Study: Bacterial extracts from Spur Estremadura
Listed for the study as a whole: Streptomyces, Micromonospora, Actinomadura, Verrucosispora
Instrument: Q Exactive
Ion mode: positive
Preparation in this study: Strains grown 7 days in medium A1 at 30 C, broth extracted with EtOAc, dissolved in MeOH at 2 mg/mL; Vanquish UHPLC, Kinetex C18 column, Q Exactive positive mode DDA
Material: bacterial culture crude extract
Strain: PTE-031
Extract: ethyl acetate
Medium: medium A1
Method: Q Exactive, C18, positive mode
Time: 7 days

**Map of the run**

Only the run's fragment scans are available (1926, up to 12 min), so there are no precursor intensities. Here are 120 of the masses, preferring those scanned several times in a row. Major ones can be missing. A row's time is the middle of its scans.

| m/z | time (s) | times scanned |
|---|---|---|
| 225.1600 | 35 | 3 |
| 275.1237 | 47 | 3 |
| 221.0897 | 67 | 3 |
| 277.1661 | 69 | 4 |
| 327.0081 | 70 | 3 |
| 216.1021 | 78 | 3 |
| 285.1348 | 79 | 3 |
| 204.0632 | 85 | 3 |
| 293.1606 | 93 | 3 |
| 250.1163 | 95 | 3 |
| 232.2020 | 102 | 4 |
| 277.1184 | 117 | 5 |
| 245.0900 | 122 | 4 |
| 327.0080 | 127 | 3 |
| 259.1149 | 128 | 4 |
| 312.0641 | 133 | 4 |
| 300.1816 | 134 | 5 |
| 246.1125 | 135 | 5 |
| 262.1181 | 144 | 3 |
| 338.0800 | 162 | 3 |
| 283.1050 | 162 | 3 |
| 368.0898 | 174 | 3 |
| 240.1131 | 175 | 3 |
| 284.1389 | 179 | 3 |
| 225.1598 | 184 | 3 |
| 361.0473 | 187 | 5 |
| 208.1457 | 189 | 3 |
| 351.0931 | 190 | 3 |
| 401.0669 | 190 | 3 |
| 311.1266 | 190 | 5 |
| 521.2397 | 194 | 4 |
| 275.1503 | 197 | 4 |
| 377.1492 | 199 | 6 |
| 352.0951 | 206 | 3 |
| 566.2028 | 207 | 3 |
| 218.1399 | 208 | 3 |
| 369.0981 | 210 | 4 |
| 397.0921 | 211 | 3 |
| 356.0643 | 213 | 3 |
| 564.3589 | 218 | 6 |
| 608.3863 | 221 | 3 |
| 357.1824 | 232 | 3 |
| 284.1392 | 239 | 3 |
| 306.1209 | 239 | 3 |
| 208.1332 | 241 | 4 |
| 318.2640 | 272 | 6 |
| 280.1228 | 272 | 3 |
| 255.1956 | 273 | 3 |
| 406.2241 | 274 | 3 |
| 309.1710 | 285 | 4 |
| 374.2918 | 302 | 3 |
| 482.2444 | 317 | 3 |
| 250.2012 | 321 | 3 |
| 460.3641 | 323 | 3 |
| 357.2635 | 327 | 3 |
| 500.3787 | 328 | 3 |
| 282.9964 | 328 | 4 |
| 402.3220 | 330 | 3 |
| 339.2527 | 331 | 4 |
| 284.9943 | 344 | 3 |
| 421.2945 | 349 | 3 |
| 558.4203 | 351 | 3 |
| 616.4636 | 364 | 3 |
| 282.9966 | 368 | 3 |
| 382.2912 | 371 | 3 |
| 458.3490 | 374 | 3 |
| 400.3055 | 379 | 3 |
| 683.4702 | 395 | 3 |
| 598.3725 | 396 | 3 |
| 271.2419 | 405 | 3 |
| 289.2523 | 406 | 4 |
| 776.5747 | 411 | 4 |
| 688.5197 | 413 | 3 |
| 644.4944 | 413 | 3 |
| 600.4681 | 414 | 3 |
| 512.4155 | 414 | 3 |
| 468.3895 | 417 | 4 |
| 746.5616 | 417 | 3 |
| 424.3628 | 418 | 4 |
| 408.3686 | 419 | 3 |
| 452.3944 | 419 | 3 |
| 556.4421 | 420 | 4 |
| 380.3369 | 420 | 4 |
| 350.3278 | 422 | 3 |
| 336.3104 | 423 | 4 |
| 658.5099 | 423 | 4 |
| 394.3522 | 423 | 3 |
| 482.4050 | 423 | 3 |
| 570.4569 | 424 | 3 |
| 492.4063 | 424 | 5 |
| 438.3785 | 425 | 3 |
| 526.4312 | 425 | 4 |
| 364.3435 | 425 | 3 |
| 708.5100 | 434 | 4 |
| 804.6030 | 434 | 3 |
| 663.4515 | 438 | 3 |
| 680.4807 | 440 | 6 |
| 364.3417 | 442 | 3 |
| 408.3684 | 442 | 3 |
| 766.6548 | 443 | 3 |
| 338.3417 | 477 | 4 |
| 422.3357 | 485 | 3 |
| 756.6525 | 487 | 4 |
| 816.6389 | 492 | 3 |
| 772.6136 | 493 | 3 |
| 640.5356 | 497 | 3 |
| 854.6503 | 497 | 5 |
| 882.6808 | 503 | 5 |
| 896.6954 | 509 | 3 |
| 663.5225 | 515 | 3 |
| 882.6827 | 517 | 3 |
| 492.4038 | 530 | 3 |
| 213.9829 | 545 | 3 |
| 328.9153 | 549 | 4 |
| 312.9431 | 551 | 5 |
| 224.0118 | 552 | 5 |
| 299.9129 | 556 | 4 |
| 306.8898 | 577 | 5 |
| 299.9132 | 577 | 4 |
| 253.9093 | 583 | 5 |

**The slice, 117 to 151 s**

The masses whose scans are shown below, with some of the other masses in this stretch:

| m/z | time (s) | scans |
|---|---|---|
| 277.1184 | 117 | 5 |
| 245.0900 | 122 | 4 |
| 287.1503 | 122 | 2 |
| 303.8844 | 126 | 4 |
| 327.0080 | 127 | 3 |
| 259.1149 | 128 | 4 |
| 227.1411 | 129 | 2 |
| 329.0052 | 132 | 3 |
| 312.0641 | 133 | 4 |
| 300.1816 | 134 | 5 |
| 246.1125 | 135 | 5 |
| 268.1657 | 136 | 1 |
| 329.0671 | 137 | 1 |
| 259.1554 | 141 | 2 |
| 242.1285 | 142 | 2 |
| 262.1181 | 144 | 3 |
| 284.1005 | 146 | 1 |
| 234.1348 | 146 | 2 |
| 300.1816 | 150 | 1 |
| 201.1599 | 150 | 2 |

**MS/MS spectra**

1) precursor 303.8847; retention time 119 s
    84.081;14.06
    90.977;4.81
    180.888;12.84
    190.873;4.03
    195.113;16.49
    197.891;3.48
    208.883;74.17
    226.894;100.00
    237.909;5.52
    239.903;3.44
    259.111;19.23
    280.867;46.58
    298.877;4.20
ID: Reads as inorganic or metal-containing ion. Estimated probability 0.80.

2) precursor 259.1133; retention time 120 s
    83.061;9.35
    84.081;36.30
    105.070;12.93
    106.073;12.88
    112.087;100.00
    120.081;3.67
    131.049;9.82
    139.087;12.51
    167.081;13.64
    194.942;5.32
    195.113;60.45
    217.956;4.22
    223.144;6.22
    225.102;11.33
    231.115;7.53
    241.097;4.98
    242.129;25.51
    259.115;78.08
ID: Small ions: 105.070 C8H9+, 84.081 C5H10N+, 83.061 C4H7N2+. Possible markers: 84.081 (lysine or pipecolate immonium). No formula scored well. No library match.

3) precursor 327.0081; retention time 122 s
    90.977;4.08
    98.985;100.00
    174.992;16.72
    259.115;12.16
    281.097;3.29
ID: Tentative composition C9H19Cl3O4P+.

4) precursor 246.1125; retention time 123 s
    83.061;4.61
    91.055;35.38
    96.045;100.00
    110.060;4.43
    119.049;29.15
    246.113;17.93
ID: Composition C14H16NO3+; not identified further. Estimated probability 0.99.
Assigned peaks: 246.113: precursor; 119.049: C8H7O+ (loss of C6H9NO2); 110.060: C6H8NO+ (loss of C8H8O2); 96.045: C5H6NO+ (loss of C9H10O2); 91.055: C7H7+ (loss of C7H9NO3)

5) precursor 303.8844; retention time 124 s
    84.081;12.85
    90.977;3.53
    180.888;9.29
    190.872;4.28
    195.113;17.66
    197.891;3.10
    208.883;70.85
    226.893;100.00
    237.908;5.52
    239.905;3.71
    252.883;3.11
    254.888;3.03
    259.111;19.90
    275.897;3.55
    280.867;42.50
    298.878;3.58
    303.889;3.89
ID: Reads as inorganic or metal-containing ion. Estimated probability 0.80.

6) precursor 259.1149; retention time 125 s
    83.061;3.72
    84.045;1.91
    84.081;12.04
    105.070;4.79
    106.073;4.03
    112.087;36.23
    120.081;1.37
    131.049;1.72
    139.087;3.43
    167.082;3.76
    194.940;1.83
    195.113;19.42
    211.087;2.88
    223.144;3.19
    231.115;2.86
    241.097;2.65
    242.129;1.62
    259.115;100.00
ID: Small ions: 105.070 C8H9+. No formula scored well. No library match.

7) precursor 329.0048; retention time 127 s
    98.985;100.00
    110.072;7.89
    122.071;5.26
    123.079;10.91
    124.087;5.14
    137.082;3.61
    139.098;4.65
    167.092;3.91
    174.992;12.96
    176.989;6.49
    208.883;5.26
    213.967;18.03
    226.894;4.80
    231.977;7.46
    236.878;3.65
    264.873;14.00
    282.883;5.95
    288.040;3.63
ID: No formula scored well. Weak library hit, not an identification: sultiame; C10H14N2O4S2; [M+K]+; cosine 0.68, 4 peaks.

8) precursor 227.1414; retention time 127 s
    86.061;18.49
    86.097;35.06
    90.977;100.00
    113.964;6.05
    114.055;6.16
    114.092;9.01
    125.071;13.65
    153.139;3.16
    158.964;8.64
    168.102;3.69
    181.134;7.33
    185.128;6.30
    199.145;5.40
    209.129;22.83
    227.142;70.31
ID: Small ions: 114.092 C6H12NO+, 86.097 C5H12N+, 86.061 C4H8NO+. Possible markers: 86.097 (leucine or isoleucine immonium). No formula scored well. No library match.

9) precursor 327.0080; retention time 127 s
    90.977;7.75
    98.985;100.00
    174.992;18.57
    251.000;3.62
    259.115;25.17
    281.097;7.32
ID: Tentative composition C9H19Cl3O4P+.

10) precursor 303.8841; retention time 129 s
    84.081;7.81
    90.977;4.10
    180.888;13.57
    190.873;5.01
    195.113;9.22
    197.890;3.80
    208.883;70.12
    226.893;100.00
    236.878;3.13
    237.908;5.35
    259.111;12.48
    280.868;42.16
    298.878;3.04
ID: Reads as inorganic or metal-containing ion. Estimated probability 0.80.

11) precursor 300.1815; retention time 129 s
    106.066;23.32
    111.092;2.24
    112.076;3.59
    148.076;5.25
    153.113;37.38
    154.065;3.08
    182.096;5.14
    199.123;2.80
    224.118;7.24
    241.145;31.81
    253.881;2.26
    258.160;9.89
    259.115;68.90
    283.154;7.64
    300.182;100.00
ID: Mass differences fit NH3 to 283.154. Small ions: 106.066 C7H8N+. No formula scored well. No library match.

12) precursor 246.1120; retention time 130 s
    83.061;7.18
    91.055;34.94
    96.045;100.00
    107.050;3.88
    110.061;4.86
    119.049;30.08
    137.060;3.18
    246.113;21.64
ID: Composition C14H16NO3+; not identified further. Estimated probability 0.99.
Assigned peaks: 246.113: precursor; 119.049: C8H7O+ (loss of C6H9NO2); 110.061: C6H8NO+ (loss of C8H8O2); 96.045: C5H6NO+ (loss of C9H10O2); 91.055: C7H7+ (loss of C7H9NO3)

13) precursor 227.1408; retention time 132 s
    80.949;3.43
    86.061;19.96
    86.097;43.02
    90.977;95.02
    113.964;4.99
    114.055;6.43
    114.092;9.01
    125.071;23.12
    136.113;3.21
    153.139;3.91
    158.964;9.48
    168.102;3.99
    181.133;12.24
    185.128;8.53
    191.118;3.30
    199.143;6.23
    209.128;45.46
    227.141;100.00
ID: Small ions: 114.055 C5H8NO2+, 86.097 C5H12N+, 86.061 C4H8NO+. Possible markers: 86.097 (leucine or isoleucine immonium). No formula scored well. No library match.

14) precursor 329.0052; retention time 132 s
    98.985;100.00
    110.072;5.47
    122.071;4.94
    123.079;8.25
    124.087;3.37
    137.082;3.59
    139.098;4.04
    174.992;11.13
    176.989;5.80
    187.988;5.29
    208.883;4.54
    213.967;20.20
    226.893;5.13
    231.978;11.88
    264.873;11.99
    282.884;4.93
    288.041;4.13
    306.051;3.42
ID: Tentative composition C9H19Cl3O4P+. The selected precursor is its M+2 isotope peak.

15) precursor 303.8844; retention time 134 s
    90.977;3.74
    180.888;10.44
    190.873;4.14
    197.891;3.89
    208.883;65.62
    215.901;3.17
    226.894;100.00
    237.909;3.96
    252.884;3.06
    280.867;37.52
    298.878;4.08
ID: Reads as inorganic or metal-containing ion. Estimated probability 0.80.

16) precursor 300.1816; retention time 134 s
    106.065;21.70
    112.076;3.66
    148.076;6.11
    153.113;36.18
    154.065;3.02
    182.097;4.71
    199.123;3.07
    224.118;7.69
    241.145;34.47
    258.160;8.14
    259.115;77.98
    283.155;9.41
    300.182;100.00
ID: Tentative composition C16H22N5O+. Another ion of the same compound would help confirm this. Estimated probability 0.72.
Assigned peaks: 300.182: precursor; 283.155: C16H19N4O+ (loss of NH3); 258.160: C15H20N3O+ (loss of CH2N2); 241.145: C14H17N4+ (loss of C2H5NO); 224.118: C14H14N3+ (loss of C2H8N2O); 182.097: C13H12N+ (loss of C3H10N4O); 153.113: C7H13N4+ (loss of C9H9NO); 148.076: C9H10NO+ (loss of C7H12N4); 112.076: C6H10NO+ (loss of C10H12N4); 106.065: C7H8N+ (loss of C9H14N4O)

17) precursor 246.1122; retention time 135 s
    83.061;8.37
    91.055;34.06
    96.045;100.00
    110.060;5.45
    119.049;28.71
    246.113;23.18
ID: Composition C14H16NO3+; not identified further. Estimated probability 0.99.
Assigned peaks: 246.113: precursor; 119.049: C8H7O+ (loss of C6H9NO2); 110.060: C6H8NO+ (loss of C8H8O2); 96.045: C5H6NO+ (loss of C9H10O2); 91.055: C7H7+ (loss of C7H9NO3)

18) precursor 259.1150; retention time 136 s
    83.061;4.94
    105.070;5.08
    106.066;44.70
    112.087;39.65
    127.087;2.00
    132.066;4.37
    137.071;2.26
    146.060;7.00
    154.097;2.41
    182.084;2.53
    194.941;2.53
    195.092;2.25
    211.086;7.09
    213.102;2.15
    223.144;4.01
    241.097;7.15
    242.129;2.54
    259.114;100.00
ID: Tentative composition C10H20NaO6+. Another ion of the same compound would help confirm this.

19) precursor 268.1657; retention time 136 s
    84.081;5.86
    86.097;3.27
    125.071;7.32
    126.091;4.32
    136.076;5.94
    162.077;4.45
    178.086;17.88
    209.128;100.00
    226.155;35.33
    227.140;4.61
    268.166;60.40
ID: Ion C13H22N3O3+, likely [M+H]+ of C13H21N3O3; structure open. Estimated probability 0.92. Class: Carboxylic acids and derivatives.
Candidates for C13H21N3O3 [M+H]+, with the chance of each: CC(=O)NCCCCC1NC(=O)C2CCCN2C1=O (in silico) 21%; none of these 79%
Assigned peaks: 268.166: precursor; 227.140: C11H19N2O3+ (loss of C2H3N); 226.155: C11H20N3O2+ (loss of C2H2O); 209.128: C11H17N2O2+ (loss of C2H5NO); 178.086: C10H12NO2+ (loss of C3H10N2O); 136.076: C8H10NO+ (loss of C5H12N2O2); 126.091: C7H12NO+ (loss of C6H10N2O2); 125.071: C6H9N2O+ (loss of C7H13NO2); 84.081: C5H10N+ (loss of C8H12N2O3)

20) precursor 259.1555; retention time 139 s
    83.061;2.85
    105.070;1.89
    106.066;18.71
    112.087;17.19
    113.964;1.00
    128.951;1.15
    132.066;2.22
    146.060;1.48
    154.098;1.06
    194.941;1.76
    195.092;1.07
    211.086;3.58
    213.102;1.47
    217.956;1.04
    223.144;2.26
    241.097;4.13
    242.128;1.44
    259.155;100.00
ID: Ion C14H19N4O+, likely [M+H]+ of C14H18N4O; structure open. Estimated probability 0.78.
Assigned peaks: 259.155: precursor; 242.128: C14H16N3O+ (loss of NH3); 213.102: C13H13N2O+ (loss of CH6N2); 195.092: C13H11N2+; 154.098: C7H12N3O+ (loss of C7H7N); 146.060: C9H8NO+ (loss of C5H11N3); 112.087: C5H10N3+ (loss of C9H9NO); 106.066: C7H8N+ (loss of C7H11N3O); 105.070: C8H9+ (loss of C6H10N4O); 83.061: C4H7N2+ (loss of C10H12N2O)

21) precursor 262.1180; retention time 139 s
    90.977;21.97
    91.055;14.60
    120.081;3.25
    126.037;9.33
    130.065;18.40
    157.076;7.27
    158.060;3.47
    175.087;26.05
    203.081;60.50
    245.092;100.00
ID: Composition C13H16N3O3+; not identified further. Estimated probability 1.00.
Assigned peaks: 245.092: C13H13N2O3+ (loss of NH3); 203.081: C11H11N2O2+ (loss of C2H5NO); 175.087: C10H11N2O+ (loss of C3H5NO2); 157.076: C10H9N2+ (loss of C3H7NO3); 130.065: C9H8N+ (loss of C4H8N2O3); 91.055: C7H7+ (loss of C6H9N3O3)

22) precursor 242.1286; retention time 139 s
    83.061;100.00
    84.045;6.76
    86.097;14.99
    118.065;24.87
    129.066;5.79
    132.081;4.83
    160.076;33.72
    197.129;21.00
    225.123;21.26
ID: Tentative composition C14H16N3O+. Another ion of the same compound would help confirm this. Estimated probability 0.76.
Assigned peaks: 160.076: C10H10NO+ (loss of C4H6N2); 132.081: C9H10N+ (loss of C5H6N2O); 118.065: C8H8N+ (loss of C6H8N2O); 84.045: C4H6NO+ (loss of C10H10N2); 83.061: C4H7N2+ (loss of C10H9NO)

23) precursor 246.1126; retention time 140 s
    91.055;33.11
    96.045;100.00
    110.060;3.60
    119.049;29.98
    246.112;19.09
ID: Composition C14H16NO3+; not identified further. Estimated probability 0.99.
Assigned peaks: 246.112: precursor; 119.049: C8H7O+ (loss of C6H9NO2); 96.045: C5H6NO+ (loss of C9H10O2); 91.055: C7H7+ (loss of C7H9NO3)

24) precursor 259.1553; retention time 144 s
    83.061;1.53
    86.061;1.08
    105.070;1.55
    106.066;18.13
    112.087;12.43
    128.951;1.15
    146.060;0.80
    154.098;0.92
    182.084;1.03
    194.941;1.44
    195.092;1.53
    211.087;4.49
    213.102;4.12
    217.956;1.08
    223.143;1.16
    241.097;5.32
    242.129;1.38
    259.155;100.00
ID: Ion C14H19N4O+, likely [M+H]+ of C14H18N4O; structure open. Estimated probability 0.78.
Assigned peaks: 259.155: precursor; 242.129: C14H16N3O+ (loss of NH3); 213.102: C13H13N2O+ (loss of CH6N2); 195.092: C13H11N2+; 154.098: C7H12N3O+ (loss of C7H7N); 146.060: C9H8NO+ (loss of C5H11N3); 112.087: C5H10N3+ (loss of C9H9NO); 106.066: C7H8N+ (loss of C7H11N3O); 105.070: C8H9+ (loss of C6H10N4O); 86.061: C4H8NO+ (loss of C10H11N3); 83.061: C4H7N2+ (loss of C10H12N2O)

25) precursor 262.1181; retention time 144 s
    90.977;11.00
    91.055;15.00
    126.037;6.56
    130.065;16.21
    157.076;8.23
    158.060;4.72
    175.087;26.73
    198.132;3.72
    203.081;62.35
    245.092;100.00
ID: Composition C13H16N3O3+; not identified further. Estimated probability 1.00.
Assigned peaks: 245.092: C13H13N2O3+ (loss of NH3); 203.081: C11H11N2O2+ (loss of C2H5NO); 175.087: C10H11N2O+ (loss of C3H5NO2); 158.060: C10H8NO+ (loss of C3H8N2O2); 157.076: C10H9N2+ (loss of C3H7NO3); 130.065: C9H8N+ (loss of C4H8N2O3); 91.055: C7H7+ (loss of C6H9N3O3)

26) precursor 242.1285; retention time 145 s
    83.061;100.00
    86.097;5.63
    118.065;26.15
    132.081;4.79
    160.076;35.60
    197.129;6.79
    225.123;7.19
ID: Tentative composition C14H16N3O+. Another ion of the same compound would help confirm this. Estimated probability 0.76.
Assigned peaks: 160.076: C10H10NO+ (loss of C4H6N2); 132.081: C9H10N+ (loss of C5H6N2O); 118.065: C8H8N+ (loss of C6H8N2O); 83.061: C4H7N2+ (loss of C10H9NO)

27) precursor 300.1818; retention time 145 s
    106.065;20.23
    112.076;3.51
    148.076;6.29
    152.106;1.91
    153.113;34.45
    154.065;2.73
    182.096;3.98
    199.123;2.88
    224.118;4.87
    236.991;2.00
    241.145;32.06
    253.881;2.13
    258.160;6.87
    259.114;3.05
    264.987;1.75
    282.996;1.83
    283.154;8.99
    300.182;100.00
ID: Tentative composition C16H22N5O+. Another ion of the same compound would help confirm this. Estimated probability 0.74.
Assigned peaks: 300.182: precursor; 283.154: C16H19N4O+ (loss of NH3); 258.160: C15H20N3O+ (loss of CH2N2); 241.145: C14H17N4+ (loss of C2H5NO); 224.118: C14H14N3+ (loss of C2H8N2O); 199.123: C13H15N2+ (loss of C3H7N3O); 182.096: C13H12N+ (loss of C3H10N4O); 154.065: C11H8N+ (loss of C5H14N4O); 153.113: C7H13N4+ (loss of C9H9NO); 148.076: C9H10NO+ (loss of C7H12N4); 112.076: C6H10NO+ (loss of C10H12N4); 106.065: C7H8N+ (loss of C9H14N4O)

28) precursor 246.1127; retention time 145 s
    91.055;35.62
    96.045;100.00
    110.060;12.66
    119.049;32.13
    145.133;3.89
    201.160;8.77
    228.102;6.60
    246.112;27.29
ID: Composition C14H16NO3+; not identified further. Estimated probability 0.99.
Assigned peaks: 246.112: precursor; 228.102: C14H14NO2+ (loss of H2O); 119.049: C8H7O+ (loss of C6H9NO2); 110.060: C6H8NO+ (loss of C8H8O2); 96.045: C5H6NO+ (loss of C9H10O2); 91.055: C7H7+ (loss of C7H9NO3)

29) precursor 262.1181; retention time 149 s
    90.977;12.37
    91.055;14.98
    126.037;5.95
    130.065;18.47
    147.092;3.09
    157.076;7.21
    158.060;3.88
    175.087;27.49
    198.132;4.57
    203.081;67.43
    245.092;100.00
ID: Ion C13H16N3O3+, likely [M+H]+ of C13H15N3O3; structure open. Estimated probability 0.83.
Candidates for C13H15N3O3 [M+H]+, with the chance of each: 2-[(2S,5S)-5-benzyl-3,6-dioxopiperazin-2-yl]acetamide, NC(=O)CC1NC(=O)C(Cc2ccccc2)NC1=O (in silico) 21%; none of these 79%
Assigned peaks: 245.092: C13H13N2O3+ (loss of NH3); 203.081: C11H11N2O2+ (loss of C2H5NO); 175.087: C10H11N2O+ (loss of C3H5NO2); 157.076: C10H9N2+ (loss of C3H7NO3); 130.065: C9H8N+ (loss of C4H8N2O3); 91.055: C7H7+ (loss of C6H9N3O3)

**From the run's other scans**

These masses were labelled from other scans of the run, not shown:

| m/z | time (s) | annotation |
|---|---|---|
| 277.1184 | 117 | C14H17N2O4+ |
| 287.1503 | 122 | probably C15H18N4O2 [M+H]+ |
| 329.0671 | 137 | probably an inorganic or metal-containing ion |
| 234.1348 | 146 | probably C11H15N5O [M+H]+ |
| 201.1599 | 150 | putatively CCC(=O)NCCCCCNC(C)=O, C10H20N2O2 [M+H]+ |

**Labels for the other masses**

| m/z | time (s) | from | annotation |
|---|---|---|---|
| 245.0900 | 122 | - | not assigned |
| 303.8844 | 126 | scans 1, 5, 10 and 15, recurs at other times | probably an inorganic or metal-containing ion (perhaps background, or a peak's tail) |
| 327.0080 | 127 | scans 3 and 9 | tentatively C9H19Cl3O4P+ |
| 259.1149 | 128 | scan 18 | tentatively C10H20NaO6+ |
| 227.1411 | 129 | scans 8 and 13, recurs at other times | not assigned (perhaps background, or a peak's tail) |
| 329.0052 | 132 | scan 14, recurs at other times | perhaps an isotope peak of C9H19Cl3O4P+ (perhaps background, or a peak's tail) |
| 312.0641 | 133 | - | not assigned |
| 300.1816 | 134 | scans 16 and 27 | tentatively C16H22N5O+ |
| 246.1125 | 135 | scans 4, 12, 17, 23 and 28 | C14H16NO3+ |
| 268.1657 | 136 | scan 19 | probably C13H21N3O3 [M+H]+ |
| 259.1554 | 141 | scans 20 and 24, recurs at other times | probably C14H18N4O [M+H]+ (perhaps background, or a peak's tail) |
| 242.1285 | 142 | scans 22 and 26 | tentatively C14H16N3O+ |
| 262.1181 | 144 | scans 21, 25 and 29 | probably C13H15N3O3 [M+H]+ |
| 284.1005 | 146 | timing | probably [M+Na]+ of the molecule that gives 262.1181 (C13H15N3O3) |
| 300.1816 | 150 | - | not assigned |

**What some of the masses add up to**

- At 144 s, 2 masses probably come from one molecule, C13H15N3O3: 262.1181 [M+H]+ and 284.1005 [M+Na]+.